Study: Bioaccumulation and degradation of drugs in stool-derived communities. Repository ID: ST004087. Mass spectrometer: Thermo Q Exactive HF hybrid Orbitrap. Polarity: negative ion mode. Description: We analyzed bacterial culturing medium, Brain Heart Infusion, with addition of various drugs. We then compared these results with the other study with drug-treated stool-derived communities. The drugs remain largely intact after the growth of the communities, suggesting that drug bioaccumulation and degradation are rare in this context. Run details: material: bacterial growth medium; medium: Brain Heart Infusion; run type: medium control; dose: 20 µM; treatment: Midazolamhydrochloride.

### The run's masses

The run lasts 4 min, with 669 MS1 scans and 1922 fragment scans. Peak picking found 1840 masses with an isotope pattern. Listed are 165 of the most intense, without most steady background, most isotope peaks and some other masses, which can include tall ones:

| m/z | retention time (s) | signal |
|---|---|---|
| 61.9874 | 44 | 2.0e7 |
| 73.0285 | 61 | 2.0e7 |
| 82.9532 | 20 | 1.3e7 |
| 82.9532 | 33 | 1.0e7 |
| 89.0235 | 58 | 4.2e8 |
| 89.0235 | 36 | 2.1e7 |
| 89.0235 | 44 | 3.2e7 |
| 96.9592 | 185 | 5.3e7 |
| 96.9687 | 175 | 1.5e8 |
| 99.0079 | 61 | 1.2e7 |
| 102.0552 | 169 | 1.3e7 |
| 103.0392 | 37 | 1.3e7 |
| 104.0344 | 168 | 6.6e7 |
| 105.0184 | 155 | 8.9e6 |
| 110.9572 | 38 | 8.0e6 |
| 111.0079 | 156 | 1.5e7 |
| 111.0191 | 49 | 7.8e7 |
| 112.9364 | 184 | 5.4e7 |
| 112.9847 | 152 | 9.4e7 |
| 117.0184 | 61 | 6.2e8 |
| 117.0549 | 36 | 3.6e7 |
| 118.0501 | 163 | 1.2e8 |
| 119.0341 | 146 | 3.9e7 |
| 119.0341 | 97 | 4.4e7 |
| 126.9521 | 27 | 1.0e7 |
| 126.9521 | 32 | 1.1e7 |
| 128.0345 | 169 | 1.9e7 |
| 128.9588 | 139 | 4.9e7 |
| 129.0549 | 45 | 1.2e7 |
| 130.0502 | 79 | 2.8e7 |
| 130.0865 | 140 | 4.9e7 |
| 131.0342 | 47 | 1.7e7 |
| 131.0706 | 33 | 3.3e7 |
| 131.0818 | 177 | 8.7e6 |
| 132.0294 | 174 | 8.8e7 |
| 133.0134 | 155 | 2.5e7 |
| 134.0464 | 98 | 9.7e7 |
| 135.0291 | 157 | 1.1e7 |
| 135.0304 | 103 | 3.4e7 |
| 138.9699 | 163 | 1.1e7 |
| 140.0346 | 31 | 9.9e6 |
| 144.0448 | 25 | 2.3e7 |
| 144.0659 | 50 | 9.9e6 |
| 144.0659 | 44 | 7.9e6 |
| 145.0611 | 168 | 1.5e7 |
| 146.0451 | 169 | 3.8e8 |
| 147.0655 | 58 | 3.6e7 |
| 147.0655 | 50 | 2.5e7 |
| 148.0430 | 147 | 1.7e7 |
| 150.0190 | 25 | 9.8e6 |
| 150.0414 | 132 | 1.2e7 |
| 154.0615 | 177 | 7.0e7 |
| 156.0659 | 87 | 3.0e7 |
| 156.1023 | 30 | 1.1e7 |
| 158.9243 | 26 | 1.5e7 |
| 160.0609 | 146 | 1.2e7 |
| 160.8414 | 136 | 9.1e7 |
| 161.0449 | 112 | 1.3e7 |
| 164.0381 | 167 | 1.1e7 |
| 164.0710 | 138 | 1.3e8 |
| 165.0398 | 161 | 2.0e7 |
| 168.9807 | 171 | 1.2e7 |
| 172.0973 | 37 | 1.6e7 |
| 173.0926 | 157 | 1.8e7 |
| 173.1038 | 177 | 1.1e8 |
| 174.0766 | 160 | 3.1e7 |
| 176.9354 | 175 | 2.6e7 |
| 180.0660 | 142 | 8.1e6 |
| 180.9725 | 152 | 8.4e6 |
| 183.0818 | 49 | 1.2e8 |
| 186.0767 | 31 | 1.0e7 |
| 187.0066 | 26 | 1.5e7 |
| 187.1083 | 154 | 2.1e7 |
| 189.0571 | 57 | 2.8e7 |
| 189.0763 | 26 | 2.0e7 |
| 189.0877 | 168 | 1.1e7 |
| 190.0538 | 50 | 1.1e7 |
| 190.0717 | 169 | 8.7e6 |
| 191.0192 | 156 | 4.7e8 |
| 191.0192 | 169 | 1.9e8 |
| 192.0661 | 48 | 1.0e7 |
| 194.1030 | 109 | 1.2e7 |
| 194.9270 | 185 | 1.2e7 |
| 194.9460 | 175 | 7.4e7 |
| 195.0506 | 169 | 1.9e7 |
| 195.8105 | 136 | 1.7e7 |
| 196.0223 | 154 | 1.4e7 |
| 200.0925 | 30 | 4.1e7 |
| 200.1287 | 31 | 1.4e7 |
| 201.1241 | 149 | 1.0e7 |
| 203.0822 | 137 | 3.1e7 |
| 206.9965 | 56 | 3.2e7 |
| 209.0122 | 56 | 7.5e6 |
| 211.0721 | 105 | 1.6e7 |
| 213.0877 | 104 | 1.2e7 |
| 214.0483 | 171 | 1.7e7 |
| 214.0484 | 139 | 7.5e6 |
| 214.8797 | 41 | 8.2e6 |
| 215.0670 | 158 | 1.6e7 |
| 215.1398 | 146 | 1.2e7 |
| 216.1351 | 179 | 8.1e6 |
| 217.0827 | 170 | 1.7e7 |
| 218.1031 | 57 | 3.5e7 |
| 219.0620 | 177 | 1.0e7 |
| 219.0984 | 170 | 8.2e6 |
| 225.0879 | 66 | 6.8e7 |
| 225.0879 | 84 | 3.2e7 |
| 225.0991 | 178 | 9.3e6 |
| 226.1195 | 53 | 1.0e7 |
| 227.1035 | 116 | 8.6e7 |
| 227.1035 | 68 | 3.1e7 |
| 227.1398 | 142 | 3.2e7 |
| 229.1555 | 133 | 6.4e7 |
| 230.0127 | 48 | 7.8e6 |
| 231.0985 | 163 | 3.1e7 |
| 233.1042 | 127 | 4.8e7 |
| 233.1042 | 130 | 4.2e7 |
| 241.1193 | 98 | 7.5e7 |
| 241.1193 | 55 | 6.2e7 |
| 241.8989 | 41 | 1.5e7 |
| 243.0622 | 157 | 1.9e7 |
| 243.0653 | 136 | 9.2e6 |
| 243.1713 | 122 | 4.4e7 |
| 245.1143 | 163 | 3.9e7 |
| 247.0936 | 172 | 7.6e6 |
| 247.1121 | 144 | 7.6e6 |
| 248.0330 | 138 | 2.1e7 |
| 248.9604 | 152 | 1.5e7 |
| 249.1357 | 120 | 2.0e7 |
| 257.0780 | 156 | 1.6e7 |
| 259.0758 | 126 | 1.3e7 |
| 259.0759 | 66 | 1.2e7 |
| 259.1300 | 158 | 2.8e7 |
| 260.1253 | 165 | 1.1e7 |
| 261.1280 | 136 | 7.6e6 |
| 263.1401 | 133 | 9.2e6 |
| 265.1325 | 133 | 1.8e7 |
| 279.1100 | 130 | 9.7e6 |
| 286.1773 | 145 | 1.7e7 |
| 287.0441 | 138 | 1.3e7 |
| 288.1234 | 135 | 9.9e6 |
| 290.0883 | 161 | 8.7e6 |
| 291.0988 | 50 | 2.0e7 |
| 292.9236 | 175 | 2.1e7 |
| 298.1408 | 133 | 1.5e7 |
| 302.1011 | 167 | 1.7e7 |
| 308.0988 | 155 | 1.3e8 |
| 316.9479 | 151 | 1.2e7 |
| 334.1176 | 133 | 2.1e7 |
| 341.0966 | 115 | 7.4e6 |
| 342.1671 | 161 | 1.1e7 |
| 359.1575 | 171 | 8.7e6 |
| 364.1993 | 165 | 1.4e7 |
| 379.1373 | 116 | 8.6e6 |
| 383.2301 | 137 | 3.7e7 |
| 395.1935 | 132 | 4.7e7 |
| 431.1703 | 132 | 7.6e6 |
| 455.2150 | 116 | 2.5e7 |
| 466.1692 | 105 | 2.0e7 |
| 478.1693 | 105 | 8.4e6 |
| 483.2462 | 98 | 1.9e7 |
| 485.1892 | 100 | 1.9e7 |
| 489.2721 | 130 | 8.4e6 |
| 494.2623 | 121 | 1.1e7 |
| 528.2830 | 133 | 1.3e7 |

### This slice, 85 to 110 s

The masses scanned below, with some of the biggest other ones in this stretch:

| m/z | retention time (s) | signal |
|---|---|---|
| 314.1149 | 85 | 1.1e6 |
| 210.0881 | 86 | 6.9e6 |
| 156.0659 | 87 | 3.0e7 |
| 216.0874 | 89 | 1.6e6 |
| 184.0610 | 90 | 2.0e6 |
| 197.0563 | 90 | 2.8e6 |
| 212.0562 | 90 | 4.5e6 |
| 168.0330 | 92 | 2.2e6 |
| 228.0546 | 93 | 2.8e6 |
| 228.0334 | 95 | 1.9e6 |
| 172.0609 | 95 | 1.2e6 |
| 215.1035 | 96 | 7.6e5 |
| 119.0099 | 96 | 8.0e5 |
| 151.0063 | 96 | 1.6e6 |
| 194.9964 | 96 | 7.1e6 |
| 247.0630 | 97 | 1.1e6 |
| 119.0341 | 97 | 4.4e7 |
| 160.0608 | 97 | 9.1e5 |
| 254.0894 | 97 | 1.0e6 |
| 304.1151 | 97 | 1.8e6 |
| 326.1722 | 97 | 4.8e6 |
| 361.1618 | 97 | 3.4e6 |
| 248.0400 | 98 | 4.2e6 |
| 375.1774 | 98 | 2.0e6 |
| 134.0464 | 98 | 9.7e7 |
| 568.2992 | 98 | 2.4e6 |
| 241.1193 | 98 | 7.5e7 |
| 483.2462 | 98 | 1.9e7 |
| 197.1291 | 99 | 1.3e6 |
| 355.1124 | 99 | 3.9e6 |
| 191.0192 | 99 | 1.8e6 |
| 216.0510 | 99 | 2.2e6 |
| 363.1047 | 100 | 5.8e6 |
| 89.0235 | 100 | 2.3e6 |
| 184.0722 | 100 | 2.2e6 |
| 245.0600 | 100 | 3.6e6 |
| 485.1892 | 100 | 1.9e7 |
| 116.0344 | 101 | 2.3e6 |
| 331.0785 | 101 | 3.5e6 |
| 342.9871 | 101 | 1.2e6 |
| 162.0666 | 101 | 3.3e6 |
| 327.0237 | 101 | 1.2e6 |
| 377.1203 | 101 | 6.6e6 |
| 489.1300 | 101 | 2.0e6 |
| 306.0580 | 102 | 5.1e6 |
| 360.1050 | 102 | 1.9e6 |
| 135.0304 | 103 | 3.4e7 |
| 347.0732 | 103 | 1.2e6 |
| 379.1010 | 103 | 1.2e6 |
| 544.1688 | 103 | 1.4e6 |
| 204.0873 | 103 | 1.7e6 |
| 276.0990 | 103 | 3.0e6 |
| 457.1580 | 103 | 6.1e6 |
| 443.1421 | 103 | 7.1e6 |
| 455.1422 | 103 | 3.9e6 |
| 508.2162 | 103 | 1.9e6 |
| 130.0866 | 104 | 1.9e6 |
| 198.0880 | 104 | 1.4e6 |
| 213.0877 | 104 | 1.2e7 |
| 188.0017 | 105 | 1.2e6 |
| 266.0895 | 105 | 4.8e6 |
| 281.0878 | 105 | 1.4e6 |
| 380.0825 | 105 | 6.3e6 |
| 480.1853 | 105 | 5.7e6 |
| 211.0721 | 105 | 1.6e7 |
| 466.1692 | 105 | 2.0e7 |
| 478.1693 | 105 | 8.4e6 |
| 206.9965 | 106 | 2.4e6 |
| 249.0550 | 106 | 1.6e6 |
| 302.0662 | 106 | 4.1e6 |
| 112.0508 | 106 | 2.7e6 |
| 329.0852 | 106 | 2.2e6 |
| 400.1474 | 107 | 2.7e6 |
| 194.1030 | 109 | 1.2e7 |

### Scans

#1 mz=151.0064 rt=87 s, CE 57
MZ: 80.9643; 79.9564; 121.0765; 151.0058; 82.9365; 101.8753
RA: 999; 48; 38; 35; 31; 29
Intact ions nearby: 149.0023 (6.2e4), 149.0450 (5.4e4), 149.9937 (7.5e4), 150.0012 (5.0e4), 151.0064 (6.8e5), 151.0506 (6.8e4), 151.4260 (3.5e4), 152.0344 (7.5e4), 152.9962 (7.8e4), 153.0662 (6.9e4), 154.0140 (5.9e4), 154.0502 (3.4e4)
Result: C4H7O4S-; most likely C4H8O4S as [M-H]-. No structure assigned.
Possible structures for C4H8O4S [M-H]- (probability): 0.07 3-oxobutane-1-sulfonic acid, CC(=O)CCS(=O)(=O)O; 0.03 C=C(CO)CS(=O)(=O)O (in silico); 0.90 none of these

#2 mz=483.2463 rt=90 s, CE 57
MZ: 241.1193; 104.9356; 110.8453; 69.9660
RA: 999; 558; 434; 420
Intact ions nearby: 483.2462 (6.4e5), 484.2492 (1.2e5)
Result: Tentative composition C22H35N4O8-. This scan alone may not settle the call. Some main peaks are unassigned, so the spectrum may be mixed.

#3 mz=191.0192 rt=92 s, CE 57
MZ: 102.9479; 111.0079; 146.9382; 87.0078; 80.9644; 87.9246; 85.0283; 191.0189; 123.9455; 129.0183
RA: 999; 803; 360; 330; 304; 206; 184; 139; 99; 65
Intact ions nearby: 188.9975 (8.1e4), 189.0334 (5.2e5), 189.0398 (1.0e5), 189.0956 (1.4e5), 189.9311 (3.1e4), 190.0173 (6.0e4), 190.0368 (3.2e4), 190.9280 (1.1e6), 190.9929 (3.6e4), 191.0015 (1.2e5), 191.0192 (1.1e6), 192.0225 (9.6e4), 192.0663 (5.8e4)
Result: Likely Citric acid, O=C(O)CC(O)(CC(=O)O)C(=O)O (C6H8O7, [M-H]-). Some main peaks are unassigned, so the spectrum may be mixed. The spectrum may be mixed.

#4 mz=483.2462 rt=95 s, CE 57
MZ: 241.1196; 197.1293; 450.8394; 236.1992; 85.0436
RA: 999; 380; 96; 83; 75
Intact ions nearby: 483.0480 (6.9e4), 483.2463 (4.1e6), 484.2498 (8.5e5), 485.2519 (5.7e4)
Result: Ion formula C22H35N4O8-; adduct and structure open. Likely class: Carboxylic acids and derivatives. This ion alone may not settle the call.

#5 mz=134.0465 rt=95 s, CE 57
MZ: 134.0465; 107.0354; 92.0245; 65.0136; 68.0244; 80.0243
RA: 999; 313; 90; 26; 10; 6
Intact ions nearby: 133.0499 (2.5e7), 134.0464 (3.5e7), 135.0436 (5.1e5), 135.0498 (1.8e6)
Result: [M-H]-, C5H5N5, Nc1nc[nH]c2ncnc1-2, Adenine [level 2]

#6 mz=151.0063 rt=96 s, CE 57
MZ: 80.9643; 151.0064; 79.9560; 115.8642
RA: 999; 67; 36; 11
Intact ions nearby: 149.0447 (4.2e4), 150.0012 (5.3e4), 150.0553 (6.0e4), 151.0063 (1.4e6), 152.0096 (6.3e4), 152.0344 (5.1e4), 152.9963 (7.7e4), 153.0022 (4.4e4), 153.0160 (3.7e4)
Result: Likely 3-oxobutane-1-sulfonic acid, CC(=O)CCS(=O)(=O)O (C4H8O4S, [M-H]-). Likely class: Organic sulfonic acids and derivatives.
Possible structures for C4H8O4S [M-H]- (probability): 0.71 3-oxobutane-1-sulfonic acid, CC(=O)CCS(=O)(=O)O; 0.29 none of these

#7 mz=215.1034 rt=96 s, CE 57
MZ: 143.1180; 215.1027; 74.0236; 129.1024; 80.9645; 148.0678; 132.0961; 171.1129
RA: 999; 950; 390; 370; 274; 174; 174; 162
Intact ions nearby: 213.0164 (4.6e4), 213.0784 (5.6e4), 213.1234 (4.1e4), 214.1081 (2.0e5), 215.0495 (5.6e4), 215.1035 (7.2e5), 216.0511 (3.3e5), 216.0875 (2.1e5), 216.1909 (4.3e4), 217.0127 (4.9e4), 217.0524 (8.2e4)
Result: C9H15N2O4-; most likely C9H16N2O4 as [M-H]-. No structure assigned. Likely class: Carboxylic acids and derivatives.

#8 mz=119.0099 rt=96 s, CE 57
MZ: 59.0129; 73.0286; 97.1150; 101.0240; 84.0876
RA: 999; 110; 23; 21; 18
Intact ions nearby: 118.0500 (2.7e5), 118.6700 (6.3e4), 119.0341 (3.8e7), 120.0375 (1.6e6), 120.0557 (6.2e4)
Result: Tentative composition C2H3N2O4-. This scan alone may not settle the call. The spectrum may be mixed.

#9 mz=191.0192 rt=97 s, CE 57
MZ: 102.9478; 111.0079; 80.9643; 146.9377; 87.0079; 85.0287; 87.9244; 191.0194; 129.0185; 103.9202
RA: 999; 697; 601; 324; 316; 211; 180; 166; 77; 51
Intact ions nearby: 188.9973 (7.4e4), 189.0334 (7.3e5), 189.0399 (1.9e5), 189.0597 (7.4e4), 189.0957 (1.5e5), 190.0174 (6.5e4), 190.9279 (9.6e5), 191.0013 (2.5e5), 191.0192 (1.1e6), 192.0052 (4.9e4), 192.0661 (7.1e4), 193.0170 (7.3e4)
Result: Likely Citric acid, O=C(O)CC(O)(CC(=O)O)C(=O)O (C6H8O7, [M-H]-). Some main peaks are unassigned, so the spectrum may be mixed. The spectrum may be mixed.

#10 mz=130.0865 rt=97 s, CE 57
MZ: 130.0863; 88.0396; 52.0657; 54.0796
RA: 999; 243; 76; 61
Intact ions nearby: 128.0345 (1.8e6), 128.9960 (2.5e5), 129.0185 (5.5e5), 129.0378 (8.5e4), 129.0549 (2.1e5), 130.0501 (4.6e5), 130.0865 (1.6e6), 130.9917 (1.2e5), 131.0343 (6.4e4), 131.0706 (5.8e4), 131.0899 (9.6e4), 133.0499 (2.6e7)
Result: Precursor loses C3H6 to 88.0396. C6H12NO2-; most likely C6H13NO2 as [M-H]-. No structure assigned.

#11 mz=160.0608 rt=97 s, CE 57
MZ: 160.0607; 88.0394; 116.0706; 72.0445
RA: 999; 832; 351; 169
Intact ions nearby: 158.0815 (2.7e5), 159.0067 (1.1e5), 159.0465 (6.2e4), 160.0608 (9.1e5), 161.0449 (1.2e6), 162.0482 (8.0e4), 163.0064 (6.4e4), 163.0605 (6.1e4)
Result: Precursor loses CO2 to 116.0706. Likely 2-(2-hydroxypropanoylamino)propanoic acid, CC(O)C(=O)NC(C)C(=O)O (C6H11NO4, [M-H]-).
Possible structures for C6H11NO4 [M-H]- (probability): 0.73 2-(2-hydroxypropanoylamino)propanoic acid, CC(O)C(=O)NC(C)C(=O)O; 0.27 none of these

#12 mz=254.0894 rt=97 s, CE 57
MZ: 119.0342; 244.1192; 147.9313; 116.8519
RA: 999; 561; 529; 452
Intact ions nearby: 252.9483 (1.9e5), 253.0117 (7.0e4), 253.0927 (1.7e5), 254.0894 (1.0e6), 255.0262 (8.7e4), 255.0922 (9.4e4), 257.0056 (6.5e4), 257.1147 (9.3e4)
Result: [M-H]- of C9H13N5O4; a weak lead is ganciclovir, Nc1nc2c(ncn2COC(CO)CO)c(=O)[nH]1 or something close to it. Some main peaks are unassigned, so the spectrum may be mixed.

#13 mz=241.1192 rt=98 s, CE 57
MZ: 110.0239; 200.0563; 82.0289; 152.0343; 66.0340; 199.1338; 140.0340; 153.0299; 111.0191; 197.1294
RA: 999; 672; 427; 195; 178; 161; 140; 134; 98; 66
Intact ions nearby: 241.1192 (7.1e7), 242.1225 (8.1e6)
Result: C11H17N2O4-; most likely C11H18N2O4 as [M-H]-. No structure assigned.

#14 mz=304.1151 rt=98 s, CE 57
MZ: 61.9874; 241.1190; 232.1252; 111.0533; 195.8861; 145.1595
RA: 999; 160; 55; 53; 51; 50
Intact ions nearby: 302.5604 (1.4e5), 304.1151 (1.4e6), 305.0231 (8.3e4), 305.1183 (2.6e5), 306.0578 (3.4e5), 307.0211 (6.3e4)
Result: Appears at about the same time as scan 13, and the two masses fit one molecule, C11H18N2O4, as [M-H]- there and [M+NO3]- here. That would make the ion C11H18N3O7-.

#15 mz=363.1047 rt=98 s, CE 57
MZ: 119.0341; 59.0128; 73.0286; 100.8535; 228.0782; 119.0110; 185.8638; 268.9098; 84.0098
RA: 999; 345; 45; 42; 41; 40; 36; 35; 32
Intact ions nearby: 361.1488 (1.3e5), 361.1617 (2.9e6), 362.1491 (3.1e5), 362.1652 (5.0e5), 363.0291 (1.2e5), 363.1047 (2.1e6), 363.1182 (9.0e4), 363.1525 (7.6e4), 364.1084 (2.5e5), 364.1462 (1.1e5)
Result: Formula: undetermined. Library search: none.

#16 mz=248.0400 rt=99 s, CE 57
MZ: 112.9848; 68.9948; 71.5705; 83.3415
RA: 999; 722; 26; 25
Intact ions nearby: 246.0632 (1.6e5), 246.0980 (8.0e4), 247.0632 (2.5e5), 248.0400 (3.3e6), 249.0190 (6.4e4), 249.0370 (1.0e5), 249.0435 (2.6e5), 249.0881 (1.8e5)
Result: Comes out with scan 5, and together they fit one molecule, C5H5N5, as [M-H]- there and [M+CF3COO]- here. Likely Adenine, Nc1nc[nH]c2ncnc1-2 (C5H5N5, [M+CF3COO]-). This ion alone may not settle the call.

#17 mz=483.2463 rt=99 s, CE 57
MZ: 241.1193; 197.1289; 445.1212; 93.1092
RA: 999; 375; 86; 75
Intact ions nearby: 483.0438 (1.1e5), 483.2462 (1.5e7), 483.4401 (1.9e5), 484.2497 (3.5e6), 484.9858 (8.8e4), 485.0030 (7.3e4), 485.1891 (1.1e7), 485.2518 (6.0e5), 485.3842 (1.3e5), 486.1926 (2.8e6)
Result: Appears at about the same time as scan 13, and together they fit one molecule, C11H18N2O4, as [M-H]- there and [2M-H]- here. The ion is then C22H35N4O8-.

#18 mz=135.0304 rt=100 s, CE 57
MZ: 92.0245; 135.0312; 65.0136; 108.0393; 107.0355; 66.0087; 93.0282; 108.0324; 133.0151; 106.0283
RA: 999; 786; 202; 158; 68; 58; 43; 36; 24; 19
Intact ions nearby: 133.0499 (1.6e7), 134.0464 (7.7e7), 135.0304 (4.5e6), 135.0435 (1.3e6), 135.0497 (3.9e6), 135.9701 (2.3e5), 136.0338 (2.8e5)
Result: Ion formula C5H3N4O-; adduct and structure open. Likely class: Imidazopyrimidines.

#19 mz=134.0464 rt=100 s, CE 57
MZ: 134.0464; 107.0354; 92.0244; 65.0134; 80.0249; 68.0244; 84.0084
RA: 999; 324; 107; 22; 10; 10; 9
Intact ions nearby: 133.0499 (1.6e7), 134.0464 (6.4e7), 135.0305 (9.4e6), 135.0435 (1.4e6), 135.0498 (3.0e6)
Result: Adenine, C5H5N5, [M-H]-, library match (level 2). SMILES Nc1nc[nH]c2ncnc1-2

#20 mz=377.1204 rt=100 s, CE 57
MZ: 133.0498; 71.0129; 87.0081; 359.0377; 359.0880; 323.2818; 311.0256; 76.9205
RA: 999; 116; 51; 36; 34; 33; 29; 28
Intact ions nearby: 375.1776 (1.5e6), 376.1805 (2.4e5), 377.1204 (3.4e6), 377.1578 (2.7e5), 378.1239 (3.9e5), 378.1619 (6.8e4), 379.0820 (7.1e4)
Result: Ranked ion formulas (unconfirmed): C14H21N2O10- 0.45; C19H21O8- 0.15. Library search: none.

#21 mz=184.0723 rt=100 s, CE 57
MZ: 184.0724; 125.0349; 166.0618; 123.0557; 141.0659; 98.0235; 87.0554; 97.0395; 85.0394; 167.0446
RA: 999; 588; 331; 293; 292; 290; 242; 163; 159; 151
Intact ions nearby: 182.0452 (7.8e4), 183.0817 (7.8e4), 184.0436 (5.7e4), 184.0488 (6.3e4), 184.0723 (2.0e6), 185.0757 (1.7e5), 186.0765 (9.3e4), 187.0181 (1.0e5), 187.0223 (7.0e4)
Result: Precursor loses NH3 to 167.0446, H2O to 166.0618, HNCO to 141.0659. [M-H]- of C7H11N3O3; a weak lead is 2-(5-methyl-3,6-dioxopiperazin-2-yl)acetamide, CC1NC(=O)C(CC(N)=O)NC1=O or something close to it. Likely class: Carboxylic acids and derivatives.

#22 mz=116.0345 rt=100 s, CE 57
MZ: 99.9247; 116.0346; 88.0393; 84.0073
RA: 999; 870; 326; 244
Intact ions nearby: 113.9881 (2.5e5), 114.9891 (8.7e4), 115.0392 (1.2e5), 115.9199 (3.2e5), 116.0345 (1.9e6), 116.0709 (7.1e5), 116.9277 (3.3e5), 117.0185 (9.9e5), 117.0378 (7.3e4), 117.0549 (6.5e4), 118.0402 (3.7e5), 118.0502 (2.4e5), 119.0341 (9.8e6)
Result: Precursor loses CO to 88.0393, CH4O to 84.0073. Tentative composition C4H6NO3-.

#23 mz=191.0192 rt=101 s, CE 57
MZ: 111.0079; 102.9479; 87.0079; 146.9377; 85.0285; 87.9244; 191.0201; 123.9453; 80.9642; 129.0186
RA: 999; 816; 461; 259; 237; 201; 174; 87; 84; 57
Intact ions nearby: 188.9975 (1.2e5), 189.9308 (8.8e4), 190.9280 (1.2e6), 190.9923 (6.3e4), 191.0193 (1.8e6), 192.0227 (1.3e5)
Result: Likely Citric acid, O=C(O)CC(O)(CC(=O)O)C(=O)O (C6H8O7, [M-H]-). Likely class: Carboxylic acids and derivatives.
Possible structures for C6H8O7 [M-H]- (probability): 0.87 Citric acid, O=C(O)CC(O)(CC(=O)O)C(=O)O; 0.13 none of these

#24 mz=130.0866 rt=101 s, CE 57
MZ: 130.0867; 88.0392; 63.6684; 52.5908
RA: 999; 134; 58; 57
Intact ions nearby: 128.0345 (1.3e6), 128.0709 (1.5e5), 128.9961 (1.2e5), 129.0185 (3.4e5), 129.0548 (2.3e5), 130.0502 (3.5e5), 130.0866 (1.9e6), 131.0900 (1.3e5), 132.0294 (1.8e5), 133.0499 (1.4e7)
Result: Precursor loses C3H6 to 88.0392. C6H12NO2-; most likely C6H13NO2 as [M-H]-. No structure assigned. Likely class: Carboxylic acids and derivatives. This scan alone may not settle the call.
Possible structures for C6H13NO2 [M-H]- (probability): 0.38 2-(propan-2-ylamino)propanoic acid, CC(C)NC(C)C(=O)O; 0.04 2-(propylamino)propanoic acid, CCCNC(C)C(=O)O; 0.58 none of these

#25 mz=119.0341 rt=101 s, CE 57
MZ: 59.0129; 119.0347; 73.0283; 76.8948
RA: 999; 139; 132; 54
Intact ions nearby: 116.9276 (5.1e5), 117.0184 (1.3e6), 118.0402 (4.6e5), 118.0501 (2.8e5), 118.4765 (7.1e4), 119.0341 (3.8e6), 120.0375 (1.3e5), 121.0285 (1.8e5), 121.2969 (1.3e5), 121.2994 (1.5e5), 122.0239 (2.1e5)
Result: Ion formula C4H7O4-; adduct and structure open.

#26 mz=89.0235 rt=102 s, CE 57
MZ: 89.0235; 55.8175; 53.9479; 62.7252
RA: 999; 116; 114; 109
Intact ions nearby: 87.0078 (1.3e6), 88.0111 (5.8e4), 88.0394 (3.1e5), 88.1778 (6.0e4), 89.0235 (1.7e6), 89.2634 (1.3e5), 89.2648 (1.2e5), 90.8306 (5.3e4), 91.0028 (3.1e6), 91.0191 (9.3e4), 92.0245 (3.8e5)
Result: Ion formula C3H5O3-; adduct and structure open. This scan alone may not settle the call.

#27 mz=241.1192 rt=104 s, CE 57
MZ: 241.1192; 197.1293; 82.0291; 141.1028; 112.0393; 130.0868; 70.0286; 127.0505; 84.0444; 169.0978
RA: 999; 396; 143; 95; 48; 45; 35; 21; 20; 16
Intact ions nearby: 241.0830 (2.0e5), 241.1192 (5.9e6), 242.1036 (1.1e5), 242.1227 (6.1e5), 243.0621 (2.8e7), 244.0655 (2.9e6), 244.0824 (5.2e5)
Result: C11H17N2O4-; most likely C11H18N2O4 as [M-H]-. No structure assigned. Likely class: Carboxylic acids and derivatives.
Possible structures for C11H18N2O4 [M-H]- (probability): 0.41 Pyroglutamylleucine, CC(C)CC(NC(=O)C1CCC(=O)N1)C(=O)O; 0.28 PyroglutamylIsoleucine, CCC(C)C(NC(=O)C1CCC(=O)N1)C(=O)O; 0.05 2-[(5-oxopyrrolidine-2-carbonyl)amino]hexanoic acid, CCCCC(NC(=O)C1CCC(=O)N1)C(=O)O; 0.26 none of these

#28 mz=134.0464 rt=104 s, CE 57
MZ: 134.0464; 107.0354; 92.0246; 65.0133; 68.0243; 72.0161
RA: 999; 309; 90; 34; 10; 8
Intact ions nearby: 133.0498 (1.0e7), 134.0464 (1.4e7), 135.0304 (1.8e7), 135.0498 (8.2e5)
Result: Precursor loses HCN to 107.0354. [M-H]- of C5H5N5; best candidate, uncertain: Adenine, Nc1nc[nH]c2ncnc1-2. This scan alone may not settle the call.
Possible structures for C5H5N5 [M-H]- (probability): 0.61 Adenine, Nc1nc[nH]c2ncnc1-2; 0.39 none of these

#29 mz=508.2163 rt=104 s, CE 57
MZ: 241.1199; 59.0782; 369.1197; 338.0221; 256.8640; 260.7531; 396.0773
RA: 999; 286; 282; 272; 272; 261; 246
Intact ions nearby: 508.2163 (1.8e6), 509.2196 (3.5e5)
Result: Ranked ion formulas (unconfirmed): C25H34NO10- 0.16. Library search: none.

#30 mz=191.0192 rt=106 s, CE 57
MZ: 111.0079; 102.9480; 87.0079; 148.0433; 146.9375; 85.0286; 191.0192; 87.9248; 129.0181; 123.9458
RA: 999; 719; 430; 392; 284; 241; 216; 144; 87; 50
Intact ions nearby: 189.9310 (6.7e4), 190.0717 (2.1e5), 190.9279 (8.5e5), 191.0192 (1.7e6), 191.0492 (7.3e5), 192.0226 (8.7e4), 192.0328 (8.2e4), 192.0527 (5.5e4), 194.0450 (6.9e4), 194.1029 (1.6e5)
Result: Likely Citric acid, O=C(O)CC(O)(CC(=O)O)C(=O)O (C6H8O7, [M-H]-). Likely class: Carboxylic acids and derivatives.
Possible structures for C6H8O7 [M-H]- (probability): 0.86 Citric acid, O=C(O)CC(O)(CC(=O)O)C(=O)O; 0.14 none of these

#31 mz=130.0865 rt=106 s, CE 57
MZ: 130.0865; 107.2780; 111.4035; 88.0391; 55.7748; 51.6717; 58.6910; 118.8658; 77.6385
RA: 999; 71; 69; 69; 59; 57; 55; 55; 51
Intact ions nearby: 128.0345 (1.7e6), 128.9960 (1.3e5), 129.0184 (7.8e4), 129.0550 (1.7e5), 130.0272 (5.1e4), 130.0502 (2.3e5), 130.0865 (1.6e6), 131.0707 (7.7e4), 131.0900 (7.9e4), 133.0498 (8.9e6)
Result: Precursor loses C3H6 to 88.0391. Tentative composition C6H12NO2-. This scan alone may not settle the call.

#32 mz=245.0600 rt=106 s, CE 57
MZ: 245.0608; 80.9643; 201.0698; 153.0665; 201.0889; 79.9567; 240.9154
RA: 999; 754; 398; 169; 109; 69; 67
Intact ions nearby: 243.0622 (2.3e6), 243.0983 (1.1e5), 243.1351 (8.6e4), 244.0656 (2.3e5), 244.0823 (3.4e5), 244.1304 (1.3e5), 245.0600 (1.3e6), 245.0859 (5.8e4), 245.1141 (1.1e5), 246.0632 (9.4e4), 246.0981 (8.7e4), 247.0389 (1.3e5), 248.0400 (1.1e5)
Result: Precursor loses CO2 to 201.0698. Ranked ion formulas (unconfirmed): C9H13N2O4S- 0.71. The first would be C9H14N2O4S as [M-H]-. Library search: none.

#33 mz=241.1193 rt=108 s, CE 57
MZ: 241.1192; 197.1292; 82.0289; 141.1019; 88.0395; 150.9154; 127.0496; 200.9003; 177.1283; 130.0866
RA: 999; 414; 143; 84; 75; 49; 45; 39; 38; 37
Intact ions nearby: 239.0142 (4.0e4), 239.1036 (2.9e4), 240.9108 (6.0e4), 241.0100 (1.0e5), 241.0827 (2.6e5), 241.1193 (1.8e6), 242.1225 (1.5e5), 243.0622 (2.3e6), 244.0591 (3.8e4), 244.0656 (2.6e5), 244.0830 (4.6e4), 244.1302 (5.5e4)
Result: C11H17N2O4-; most likely C11H18N2O4 as [M-H]-. No structure assigned. Likely class: Carboxylic acids and derivatives.
Possible structures for C11H18N2O4 [M-H]- (probability): 0.28 Pyroglutamylleucine, CC(C)CC(NC(=O)C1CCC(=O)N1)C(=O)O; 0.10 PyroglutamylIsoleucine, CCC(C)C(NC(=O)C1CCC(=O)N1)C(=O)O; 0.62 none of these

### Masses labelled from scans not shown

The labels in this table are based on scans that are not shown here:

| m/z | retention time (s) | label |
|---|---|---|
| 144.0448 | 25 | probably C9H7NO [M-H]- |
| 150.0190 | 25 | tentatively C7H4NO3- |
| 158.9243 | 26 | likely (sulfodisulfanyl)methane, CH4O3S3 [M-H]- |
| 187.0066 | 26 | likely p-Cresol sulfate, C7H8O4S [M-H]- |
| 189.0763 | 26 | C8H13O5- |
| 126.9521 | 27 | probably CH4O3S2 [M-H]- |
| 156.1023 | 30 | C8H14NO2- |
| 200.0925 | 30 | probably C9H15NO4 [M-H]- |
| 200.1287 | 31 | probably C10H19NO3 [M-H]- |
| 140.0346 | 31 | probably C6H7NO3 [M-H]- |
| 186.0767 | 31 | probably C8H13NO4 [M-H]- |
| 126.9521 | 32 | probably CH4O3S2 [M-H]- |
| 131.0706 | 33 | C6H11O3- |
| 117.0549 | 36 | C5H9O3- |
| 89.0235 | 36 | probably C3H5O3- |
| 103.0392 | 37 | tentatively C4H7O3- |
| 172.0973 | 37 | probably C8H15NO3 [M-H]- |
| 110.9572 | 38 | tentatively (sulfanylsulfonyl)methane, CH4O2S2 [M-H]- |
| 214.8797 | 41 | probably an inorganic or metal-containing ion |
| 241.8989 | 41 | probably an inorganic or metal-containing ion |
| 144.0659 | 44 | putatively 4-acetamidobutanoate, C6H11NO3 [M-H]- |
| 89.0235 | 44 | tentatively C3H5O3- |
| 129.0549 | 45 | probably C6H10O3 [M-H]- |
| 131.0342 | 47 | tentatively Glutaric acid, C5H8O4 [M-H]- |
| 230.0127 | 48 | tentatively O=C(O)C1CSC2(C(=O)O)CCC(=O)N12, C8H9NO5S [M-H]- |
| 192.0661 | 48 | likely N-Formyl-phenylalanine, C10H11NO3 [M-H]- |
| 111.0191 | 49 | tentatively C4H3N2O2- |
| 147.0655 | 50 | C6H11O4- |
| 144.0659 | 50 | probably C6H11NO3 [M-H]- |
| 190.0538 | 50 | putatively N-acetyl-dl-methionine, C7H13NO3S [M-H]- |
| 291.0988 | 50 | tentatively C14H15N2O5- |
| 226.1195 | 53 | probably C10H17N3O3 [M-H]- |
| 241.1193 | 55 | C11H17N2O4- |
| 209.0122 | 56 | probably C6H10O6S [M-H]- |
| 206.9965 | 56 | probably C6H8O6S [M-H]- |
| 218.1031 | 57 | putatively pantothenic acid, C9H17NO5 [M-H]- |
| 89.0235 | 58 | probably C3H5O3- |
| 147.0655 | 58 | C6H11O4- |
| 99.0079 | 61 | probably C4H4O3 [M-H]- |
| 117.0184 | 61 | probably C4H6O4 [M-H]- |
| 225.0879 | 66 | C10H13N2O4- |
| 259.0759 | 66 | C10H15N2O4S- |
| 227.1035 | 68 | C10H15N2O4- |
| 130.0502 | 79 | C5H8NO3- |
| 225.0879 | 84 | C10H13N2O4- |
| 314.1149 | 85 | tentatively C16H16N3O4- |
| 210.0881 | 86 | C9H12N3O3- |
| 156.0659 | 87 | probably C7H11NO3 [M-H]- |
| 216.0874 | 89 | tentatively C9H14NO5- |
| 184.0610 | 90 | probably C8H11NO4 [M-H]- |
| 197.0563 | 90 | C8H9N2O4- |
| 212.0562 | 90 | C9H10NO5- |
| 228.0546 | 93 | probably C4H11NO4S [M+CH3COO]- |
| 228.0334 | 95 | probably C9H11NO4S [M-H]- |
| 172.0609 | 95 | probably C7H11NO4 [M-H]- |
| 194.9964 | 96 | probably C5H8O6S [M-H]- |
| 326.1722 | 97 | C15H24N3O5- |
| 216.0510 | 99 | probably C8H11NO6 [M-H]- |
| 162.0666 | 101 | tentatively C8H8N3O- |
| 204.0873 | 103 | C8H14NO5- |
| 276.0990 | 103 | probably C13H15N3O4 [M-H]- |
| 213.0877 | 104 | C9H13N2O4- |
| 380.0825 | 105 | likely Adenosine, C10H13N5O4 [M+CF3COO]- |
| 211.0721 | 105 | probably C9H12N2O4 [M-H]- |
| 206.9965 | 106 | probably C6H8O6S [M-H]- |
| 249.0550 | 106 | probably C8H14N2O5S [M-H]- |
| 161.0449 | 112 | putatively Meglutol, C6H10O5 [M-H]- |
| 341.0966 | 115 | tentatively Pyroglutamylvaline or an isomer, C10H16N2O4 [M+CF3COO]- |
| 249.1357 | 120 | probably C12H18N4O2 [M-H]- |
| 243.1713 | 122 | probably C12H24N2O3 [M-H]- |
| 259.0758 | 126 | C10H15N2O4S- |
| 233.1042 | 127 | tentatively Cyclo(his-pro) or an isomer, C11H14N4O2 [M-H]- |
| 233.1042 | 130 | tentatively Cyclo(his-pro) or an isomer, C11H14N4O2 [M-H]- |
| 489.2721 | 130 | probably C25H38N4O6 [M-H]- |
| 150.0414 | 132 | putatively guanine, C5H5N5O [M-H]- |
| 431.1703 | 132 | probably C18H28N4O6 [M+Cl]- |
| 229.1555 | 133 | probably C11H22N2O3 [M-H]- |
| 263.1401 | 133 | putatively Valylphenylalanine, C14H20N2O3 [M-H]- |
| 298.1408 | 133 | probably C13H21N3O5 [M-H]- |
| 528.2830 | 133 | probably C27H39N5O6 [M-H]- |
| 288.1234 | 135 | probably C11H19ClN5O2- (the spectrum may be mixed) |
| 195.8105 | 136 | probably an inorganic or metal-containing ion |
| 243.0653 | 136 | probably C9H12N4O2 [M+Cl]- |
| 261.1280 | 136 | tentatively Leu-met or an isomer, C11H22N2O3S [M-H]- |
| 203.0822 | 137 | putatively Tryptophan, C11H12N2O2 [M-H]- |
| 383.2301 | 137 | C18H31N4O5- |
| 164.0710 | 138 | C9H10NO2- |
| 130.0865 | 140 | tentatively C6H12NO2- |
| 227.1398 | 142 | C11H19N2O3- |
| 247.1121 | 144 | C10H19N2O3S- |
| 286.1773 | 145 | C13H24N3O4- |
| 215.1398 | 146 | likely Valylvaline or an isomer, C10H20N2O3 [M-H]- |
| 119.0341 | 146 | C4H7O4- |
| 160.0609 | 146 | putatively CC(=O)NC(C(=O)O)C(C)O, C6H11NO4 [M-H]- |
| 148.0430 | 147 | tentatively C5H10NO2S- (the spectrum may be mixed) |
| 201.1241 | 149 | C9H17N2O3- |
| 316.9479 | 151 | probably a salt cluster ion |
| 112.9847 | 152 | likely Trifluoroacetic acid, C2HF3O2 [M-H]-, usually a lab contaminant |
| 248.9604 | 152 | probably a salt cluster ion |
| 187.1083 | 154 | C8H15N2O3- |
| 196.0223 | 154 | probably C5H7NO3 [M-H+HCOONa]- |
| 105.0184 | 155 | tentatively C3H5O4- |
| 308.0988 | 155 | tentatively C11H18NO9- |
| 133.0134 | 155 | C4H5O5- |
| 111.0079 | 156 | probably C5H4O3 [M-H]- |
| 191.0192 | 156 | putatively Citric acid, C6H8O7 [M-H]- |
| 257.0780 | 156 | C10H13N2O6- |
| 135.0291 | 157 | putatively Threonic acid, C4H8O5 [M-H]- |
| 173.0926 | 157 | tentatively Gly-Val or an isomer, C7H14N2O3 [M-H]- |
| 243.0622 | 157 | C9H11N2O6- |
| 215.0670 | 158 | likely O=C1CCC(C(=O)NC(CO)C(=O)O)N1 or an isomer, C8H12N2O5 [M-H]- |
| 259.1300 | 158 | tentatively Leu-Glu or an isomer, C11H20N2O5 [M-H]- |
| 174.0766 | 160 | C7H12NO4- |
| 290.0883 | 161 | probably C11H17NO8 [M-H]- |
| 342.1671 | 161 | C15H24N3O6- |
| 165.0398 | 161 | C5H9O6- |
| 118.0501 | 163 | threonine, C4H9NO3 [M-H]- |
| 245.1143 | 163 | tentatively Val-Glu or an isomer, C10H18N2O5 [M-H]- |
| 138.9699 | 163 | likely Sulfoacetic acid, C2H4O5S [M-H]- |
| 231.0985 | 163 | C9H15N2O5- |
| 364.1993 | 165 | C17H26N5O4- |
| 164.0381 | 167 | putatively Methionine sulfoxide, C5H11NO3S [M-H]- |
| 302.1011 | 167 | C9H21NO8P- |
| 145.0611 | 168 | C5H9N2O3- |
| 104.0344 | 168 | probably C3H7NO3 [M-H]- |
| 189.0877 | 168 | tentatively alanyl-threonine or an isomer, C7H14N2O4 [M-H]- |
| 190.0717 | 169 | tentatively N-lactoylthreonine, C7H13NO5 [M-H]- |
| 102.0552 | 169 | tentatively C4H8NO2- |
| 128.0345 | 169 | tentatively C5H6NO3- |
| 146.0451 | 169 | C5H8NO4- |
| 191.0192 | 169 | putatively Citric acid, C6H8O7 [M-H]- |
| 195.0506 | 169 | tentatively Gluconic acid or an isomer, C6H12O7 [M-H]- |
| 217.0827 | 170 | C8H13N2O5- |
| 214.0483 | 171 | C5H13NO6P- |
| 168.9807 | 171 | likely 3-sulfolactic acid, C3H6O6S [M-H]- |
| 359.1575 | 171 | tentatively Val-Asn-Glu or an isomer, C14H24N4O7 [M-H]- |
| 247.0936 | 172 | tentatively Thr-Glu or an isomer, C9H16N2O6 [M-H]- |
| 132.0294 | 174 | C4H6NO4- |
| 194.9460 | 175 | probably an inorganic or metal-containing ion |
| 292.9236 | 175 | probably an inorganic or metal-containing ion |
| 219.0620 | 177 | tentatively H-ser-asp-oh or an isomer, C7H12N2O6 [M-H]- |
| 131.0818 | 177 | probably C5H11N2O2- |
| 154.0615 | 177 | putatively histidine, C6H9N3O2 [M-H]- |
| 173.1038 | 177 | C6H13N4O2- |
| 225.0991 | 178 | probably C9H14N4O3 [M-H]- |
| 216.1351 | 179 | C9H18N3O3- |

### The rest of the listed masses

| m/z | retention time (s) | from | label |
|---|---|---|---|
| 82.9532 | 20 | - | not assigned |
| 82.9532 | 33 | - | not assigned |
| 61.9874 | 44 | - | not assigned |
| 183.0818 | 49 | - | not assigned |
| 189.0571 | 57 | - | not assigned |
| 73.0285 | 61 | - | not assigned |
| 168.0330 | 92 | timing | probably [M-H]- of the molecule that gives 228.0546 (C4H11NO4S) |
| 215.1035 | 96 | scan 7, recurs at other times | probably C9H16N2O4 [M-H]- (perhaps background, or a peak's tail) |
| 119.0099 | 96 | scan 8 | tentatively C2H3N2O4- (the spectrum may be mixed) |
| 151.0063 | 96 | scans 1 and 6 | likely 3-oxobutane-1-sulfonic acid, C4H8O4S [M-H]- |
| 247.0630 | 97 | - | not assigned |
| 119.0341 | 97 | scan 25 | C4H7O4- |
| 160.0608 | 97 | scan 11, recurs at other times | likely 2-(2-hydroxypropanoylamino)propanoic acid, C6H11NO4 [M-H]- (perhaps background, or a peak's tail) |
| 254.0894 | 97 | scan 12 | tentatively ganciclovir or an isomer, C9H13N5O4 [M-H]- (the spectrum may be mixed) |
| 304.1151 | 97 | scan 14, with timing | probably [M+NO3]- of the molecule that gives 241.1193 (C11H18N2O4) |
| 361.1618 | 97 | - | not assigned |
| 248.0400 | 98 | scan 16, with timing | probably [M+CF3COO]- of the molecule that gives 134.0464 (putatively Adenine) |
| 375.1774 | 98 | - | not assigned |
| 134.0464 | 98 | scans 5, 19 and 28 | putatively Adenine, C5H5N5 [M-H]- |
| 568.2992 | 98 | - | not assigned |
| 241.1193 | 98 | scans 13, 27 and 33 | probably C11H18N2O4 [M-H]- |
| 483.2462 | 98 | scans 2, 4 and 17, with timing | probably [2M-H]- of the molecule that gives 241.1193 (C11H18N2O4) |
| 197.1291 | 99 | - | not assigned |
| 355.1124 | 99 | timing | probably [M+CF3COO]- of the molecule that gives 241.1193 (C11H18N2O4) |
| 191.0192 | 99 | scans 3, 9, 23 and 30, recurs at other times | likely Citric acid, C6H8O7 [M-H]- (the spectrum may be mixed) (perhaps background, or a peak's tail) |
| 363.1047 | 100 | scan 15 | not assigned |
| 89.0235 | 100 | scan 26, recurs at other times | probably C3H5O3- (perhaps background, or a peak's tail) |
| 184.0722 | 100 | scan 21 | tentatively 2-(5-methyl-3,6-dioxopiperazin-2-yl)acetamide or an isomer, C7H11N3O3 [M-H]- |
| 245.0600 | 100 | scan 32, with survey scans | probably an isotope peak of 243.0621 |
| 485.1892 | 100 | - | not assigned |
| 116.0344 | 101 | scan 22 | tentatively C4H6NO3- |
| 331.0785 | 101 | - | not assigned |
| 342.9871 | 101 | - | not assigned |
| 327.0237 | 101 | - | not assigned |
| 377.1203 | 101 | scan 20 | not assigned |
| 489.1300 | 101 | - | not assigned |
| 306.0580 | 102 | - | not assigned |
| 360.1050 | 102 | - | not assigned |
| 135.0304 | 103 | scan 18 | C5H3N4O- |
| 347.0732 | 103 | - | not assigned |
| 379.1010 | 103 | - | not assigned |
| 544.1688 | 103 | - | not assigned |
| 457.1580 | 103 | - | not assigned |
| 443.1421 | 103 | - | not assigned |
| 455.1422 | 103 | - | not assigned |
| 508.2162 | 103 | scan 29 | not assigned |
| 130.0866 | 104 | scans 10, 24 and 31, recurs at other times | probably C6H13NO2 [M-H]- (perhaps background, or a peak's tail) |
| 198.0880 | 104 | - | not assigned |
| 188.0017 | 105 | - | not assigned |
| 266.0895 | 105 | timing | probably [M-H]- of the molecule that gives 380.0825 (likely Adenosine) |
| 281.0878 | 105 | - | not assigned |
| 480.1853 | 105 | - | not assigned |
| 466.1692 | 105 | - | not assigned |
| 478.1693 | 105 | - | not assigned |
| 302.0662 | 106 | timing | probably [M+Cl]- of the molecule that gives 380.0825 (likely Adenosine) |
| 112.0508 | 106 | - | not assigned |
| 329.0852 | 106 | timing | probably [M+NO3]- of the molecule that gives 380.0825 (likely Adenosine) |
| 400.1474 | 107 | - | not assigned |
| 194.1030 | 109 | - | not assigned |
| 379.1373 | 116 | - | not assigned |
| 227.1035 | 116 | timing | probably [M-H]- of the molecule that gives 341.0966 (tentatively Pyroglutamylvaline or an isomer) |
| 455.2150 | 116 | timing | probably [2M-H]- of the molecule that gives 341.0966 (tentatively Pyroglutamylvaline or an isomer) |
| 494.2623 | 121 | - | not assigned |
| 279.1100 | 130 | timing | probably [M+HCOO]- of the molecule that gives 233.1042 (tentatively Cyclo(his-pro) or an isomer) |
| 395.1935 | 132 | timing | probably [M-H]- of the molecule that gives 431.1703 (C18H28N4O6) |
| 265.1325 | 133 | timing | probably [M+Cl]- of the molecule that gives 229.1555 (C11H22N2O3) |
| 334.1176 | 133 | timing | probably [M+Cl]- of the molecule that gives 298.1408 (C13H21N3O5) |
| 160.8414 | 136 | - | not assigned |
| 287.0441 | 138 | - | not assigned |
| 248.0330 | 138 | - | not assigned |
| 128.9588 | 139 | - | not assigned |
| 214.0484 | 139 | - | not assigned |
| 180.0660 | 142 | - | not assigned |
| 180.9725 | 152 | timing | probably [M-H+HCOONa]- of the molecule that gives 112.9847 (likely Trifluoroacetic acid), usually a lab contaminant |
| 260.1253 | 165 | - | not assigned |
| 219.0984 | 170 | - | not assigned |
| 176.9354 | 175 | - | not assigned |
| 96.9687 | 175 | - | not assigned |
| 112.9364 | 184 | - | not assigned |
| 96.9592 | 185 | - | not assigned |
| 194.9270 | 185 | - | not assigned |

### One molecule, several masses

- At 93 s, 2 masses probably come from one molecule, C4H11NO4S: 228.0546 [M+CH3COO]- and 168.0330 [M-H]-.
- At 98 s, 2 masses probably come from one molecule, putatively Adenine (C5H5N5): 134.0464 [M-H]- and 248.0400 [M+CF3COO]-.
- At 98 s, 4 masses probably come from one molecule, C11H18N2O4: 241.1193 [M-H]-, 304.1151 [M+NO3]-, 355.1124 [M+CF3COO]- and 483.2462 [2M-H]-.
- At 105 s, 4 masses probably come from one molecule, likely Adenosine (C10H13N5O4): 380.0825 [M+CF3COO]-, 266.0895 [M-H]-, 302.0662 [M+Cl]- and 329.0852 [M+NO3]-.
- At 115 s, 3 masses probably come from one molecule, tentatively Pyroglutamylvaline or an isomer (C10H16N2O4): 341.0966 [M+CF3COO]-, 227.1035 [M-H]- and 455.2150 [2M-H]-.
- At 130 s, 2 masses probably come from one molecule, tentatively Cyclo(his-pro) or an isomer (C11H14N4O2): 233.1042 [M-H]- and 279.1100 [M+HCOO]-.
- At 132 s, 2 masses probably come from one molecule, C18H28N4O6: 431.1703 [M+Cl]- and 395.1935 [M-H]-.
- At 133 s, 2 masses probably come from one molecule, C11H22N2O3: 229.1555 [M-H]- and 265.1325 [M+Cl]-.
- At 133 s, 2 masses probably come from one molecule, C13H21N3O5: 298.1408 [M-H]- and 334.1176 [M+Cl]-.
- At 152 s, 2 masses probably come from one molecule, likely Trifluoroacetic acid (C2HF3O2), usually a lab contaminant: 112.9847 [M-H]- and 180.9725 [M-H+HCOONa]-.